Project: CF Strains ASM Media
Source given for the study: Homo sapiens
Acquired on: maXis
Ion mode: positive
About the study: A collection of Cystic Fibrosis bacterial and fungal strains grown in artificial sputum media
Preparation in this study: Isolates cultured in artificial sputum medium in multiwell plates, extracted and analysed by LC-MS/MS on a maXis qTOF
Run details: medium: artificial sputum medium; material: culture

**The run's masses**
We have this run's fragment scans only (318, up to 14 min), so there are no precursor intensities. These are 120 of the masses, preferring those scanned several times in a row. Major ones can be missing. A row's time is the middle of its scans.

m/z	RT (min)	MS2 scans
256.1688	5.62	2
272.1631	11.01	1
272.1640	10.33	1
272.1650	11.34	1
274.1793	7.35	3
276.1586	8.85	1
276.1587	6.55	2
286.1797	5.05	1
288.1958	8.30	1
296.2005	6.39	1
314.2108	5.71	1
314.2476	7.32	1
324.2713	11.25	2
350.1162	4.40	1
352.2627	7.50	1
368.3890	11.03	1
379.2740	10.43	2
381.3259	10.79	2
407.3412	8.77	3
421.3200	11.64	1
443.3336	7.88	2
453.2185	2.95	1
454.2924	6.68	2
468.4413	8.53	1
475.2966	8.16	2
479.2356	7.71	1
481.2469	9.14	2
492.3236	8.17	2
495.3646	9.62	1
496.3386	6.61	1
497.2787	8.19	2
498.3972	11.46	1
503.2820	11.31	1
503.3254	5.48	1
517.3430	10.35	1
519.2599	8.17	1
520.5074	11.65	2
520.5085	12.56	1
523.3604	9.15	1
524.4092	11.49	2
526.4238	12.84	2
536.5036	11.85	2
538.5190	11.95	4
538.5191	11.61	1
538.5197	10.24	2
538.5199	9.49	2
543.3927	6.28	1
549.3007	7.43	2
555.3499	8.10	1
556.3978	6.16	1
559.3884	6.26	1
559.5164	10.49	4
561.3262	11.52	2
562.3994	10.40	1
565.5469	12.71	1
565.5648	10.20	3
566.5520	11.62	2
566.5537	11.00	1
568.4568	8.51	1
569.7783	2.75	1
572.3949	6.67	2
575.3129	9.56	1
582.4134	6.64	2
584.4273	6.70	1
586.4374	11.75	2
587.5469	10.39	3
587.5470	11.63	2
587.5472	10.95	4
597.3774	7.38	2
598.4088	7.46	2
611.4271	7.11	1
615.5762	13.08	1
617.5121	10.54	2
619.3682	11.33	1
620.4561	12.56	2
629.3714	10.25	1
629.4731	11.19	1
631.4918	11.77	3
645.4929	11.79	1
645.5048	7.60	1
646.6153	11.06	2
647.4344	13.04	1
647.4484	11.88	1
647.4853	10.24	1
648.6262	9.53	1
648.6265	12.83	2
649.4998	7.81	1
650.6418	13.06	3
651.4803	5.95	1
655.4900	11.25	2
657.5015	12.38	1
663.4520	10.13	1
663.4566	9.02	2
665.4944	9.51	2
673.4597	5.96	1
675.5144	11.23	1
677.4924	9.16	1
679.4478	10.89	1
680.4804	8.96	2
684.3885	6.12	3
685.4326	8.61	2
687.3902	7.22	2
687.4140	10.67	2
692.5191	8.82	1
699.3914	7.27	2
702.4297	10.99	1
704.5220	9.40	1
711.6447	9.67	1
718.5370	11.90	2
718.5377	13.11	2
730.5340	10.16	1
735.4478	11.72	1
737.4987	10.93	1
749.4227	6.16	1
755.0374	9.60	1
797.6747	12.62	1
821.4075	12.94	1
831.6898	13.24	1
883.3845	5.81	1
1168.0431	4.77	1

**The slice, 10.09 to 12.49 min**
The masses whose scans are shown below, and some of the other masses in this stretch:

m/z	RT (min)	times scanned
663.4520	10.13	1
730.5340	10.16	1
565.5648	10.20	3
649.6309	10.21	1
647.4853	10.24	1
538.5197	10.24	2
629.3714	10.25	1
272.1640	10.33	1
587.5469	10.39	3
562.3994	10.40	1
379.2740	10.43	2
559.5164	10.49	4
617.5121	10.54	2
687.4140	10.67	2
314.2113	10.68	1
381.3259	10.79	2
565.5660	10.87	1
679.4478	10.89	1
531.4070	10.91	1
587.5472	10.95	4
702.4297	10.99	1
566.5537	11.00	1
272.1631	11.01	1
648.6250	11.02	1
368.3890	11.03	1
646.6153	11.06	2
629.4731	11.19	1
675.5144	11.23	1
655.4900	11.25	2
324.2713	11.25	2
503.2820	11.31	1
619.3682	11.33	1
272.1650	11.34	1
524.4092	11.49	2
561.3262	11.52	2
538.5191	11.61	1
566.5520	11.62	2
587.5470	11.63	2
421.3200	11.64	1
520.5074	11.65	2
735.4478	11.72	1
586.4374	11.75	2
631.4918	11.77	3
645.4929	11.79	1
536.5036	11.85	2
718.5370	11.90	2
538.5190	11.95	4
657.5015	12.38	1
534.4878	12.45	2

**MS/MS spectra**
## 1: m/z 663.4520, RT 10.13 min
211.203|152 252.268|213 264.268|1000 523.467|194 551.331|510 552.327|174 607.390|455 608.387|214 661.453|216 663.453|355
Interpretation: Composition C42H64O4P+; not identified further. A better scan would help confirm this. Some main peaks are unassigned, so the spectrum may be mixed.

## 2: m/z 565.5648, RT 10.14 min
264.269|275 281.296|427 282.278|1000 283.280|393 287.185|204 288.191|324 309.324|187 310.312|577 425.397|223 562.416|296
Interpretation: Ion formula probably C36H73N2O2+. A better scan would help confirm this.

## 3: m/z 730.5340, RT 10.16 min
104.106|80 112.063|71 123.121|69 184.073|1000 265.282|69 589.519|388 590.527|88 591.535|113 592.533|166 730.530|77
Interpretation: Ion formula probably C40H77NO8P+. Class: Glycerophospholipids.
Fragment ions: 730.530: precursor; 592.533: C37H70NO4+; 591.535: C38H71O4+; 590.527: C34H73NO4P+; 589.519: C38H69O4+; 184.073: C5H15NO4P+; 104.106: C5H14NO+

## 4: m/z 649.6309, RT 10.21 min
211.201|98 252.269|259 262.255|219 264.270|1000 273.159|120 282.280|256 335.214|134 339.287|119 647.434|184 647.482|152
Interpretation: A weak lead: Cer 42:2;O2, C42H81NO3, [M+H]+. What was isolated is the M+1 isotope of that ion.

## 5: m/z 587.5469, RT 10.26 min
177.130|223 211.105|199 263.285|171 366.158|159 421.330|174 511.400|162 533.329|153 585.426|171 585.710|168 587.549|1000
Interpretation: Ion formula probably C36H72N2NaO2+. This ion alone may not settle the call. Some main peaks are unassigned, so the spectrum may be mixed.

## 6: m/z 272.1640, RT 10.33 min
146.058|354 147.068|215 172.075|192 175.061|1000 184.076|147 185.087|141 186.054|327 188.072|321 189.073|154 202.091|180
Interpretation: C17H22NO2+; most likely C17H21NO2 as [M+H]+. No structure assigned.

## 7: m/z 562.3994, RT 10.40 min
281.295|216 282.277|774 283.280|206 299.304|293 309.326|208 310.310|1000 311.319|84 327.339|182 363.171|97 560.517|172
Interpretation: Ion formula probably C33H57NO4P+.
Candidates for C33H53O4P [M+NH4]+, with the chance of each: 12% bis(2,4-ditert-butylphenyl) pentyl phosphate, CCCCCOP(=O)(Oc1ccc(C(C)(C)C)cc1C(C)(C)C)Oc1ccc(C(C)(C)C)cc1C(C)(C)C; 88% other
Fragment ions: 363.171: C20H28O4P+; 310.310: C20H40NO+; 282.277: C18H36NO+

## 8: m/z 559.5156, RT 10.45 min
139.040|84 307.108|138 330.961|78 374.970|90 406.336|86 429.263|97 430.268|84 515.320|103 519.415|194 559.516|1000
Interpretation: Ion formula probably C34H68N2NaO2+. This ion alone may not settle the call.

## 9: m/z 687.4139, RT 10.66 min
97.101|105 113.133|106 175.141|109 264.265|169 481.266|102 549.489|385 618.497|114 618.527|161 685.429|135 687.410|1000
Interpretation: Low-mass fragments fit 113.133 C8H17+, 97.101 C7H13+.

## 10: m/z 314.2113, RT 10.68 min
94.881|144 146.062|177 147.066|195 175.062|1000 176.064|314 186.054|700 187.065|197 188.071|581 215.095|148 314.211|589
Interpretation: C20H28NO2+; most likely C20H27NO2 as [M+H]+. No structure assigned. Class: Quinolines and derivatives.
Fragment ions: 314.211: precursor; 188.071: C11H10NO2+; 186.054: C11H8NO2+

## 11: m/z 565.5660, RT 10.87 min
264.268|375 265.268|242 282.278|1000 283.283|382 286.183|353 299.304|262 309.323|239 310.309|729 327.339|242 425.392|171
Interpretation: Ion formula probably C36H73N2O2+. A better scan would help confirm this.
Candidates for C36H72N2O2 [M+H]+, with the chance of each: 21% N-[2-(hexadecanoylamino)ethyl]octadecanamide, CCCCCCCCCCCCCCCCCC(=O)NCCNC(=O)CCCCCCCCCCCCCCC; 7% N-[4-(hexadecanoylamino)butyl]hexadecanamide, CCCCCCCCCCCCCCCC(=O)NCCCCNC(=O)CCCCCCCCCCCCCCC; 72% other
Fragment ions: 327.339: C20H43N2O+; 310.309: C20H40NO+; 299.304: C18H39N2O+; 282.278: C18H36NO+; 264.268: C18H34N+

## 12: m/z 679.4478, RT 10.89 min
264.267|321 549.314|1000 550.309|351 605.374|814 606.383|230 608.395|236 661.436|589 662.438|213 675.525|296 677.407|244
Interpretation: Mass differences fit H2O to 661.436. Formula candidates: C44H59N2O4+, score 0.48.

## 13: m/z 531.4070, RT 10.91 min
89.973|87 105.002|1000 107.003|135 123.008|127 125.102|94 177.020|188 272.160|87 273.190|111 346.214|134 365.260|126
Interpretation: Composition C30H59O5S+; not identified further. Some main peaks are unassigned, so the spectrum may be mixed.

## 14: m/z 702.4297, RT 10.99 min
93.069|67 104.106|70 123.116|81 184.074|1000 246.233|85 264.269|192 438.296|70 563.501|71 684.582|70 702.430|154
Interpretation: A weak lead: PS 30:3, C36H64NO10P, [M+H]+. A better scan would help confirm this.
Fragment ions: 702.430: precursor; 438.296: C21H45NO6P+; 264.269: C18H34N+; 184.074: C5H15NO4P+; 123.116: C9H15+; 104.106: C5H14NO+; 93.069: C7H9+

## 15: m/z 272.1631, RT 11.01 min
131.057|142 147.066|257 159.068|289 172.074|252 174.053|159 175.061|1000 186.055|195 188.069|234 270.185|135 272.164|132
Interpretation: Ion formula probably C17H22NO2+. A better scan would help confirm this.
Fragment ions: 272.164: precursor; 186.055: C11H8NO2+

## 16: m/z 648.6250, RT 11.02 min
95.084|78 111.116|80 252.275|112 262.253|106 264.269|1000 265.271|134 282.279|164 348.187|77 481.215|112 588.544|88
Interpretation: Probably Cer 42:2;O2, C42H81NO3, as [M+H]+.
Fragment ions: 282.279: C18H36NO+; 264.269: C18H34N+; 262.253: C18H32N+; 111.116: C8H15+

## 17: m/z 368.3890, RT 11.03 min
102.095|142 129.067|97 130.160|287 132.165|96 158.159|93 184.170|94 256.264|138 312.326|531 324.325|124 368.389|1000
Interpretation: Ion formula probably C24H50NO+.

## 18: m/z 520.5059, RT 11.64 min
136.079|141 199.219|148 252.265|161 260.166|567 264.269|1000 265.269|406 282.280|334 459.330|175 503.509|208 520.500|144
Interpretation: A weak lead: Cer 34:1;O2, C34H67NO3, [M+H-H2O]+. Some main peaks are unassigned, so the spectrum may be mixed.

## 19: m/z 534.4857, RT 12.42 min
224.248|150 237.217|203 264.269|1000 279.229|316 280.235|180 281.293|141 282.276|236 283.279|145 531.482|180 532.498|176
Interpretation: Ion formula probably C34H64NO3+. A better scan would help confirm this. Some main peaks are unassigned, so the spectrum may be mixed.

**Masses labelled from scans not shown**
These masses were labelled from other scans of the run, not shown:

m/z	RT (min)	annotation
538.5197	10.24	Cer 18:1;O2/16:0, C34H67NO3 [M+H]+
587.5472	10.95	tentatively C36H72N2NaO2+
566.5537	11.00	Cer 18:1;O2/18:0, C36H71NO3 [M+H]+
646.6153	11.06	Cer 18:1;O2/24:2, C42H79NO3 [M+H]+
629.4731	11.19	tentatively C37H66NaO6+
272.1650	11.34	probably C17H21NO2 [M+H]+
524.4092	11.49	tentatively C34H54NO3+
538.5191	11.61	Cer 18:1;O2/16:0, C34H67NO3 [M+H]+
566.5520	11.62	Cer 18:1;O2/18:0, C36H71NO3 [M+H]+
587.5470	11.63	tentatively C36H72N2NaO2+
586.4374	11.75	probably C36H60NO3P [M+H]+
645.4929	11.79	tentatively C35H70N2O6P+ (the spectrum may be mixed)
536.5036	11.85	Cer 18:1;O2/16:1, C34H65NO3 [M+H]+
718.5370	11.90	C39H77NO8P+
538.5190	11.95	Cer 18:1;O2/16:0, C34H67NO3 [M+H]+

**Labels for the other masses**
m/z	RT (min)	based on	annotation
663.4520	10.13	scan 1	probably C42H64O4P+ (the spectrum may be mixed)
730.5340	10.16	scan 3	tentatively C40H77NO8P+
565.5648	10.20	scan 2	tentatively C36H73N2O2+
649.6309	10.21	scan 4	perhaps an isotope peak of C42H82NO3+
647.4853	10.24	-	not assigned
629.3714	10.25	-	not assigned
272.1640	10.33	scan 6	probably C17H21NO2 [M+H]+
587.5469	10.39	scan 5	tentatively C36H72N2NaO2+ (the spectrum may be mixed)
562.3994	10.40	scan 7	tentatively C33H57NO4P+
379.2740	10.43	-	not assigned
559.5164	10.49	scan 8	tentatively C34H68N2NaO2+
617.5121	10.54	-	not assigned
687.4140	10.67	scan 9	not assigned
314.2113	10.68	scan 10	probably C20H27NO2 [M+H]+
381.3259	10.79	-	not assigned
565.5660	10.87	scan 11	tentatively C36H73N2O2+
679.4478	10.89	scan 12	not assigned
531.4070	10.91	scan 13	probably C30H59O5S+ (the spectrum may be mixed)
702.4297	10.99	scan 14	tentatively PS 30:3, C36H64NO10P [M+H]+
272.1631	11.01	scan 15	tentatively C17H22NO2+
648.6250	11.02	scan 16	likely Cer 42:2;O2, C42H81NO3 [M+H]+
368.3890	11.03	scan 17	tentatively C24H50NO+
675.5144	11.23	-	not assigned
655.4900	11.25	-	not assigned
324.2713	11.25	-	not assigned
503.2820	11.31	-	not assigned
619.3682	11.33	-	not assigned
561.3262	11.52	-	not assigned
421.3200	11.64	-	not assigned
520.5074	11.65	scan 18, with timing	probably [M+H-H2O]+ of the molecule that gives 538.5191 (Cer 18:1;O2/16:0)
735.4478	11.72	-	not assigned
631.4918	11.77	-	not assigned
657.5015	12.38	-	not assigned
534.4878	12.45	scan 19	tentatively C34H64NO3+ (the spectrum may be mixed)

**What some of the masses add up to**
- At 11.61 min, 2 masses probably come from one molecule, Cer 18:1;O2/16:0 (C34H67NO3): 538.5191 [M+H]+ and 520.5074 [M+H-H2O]+.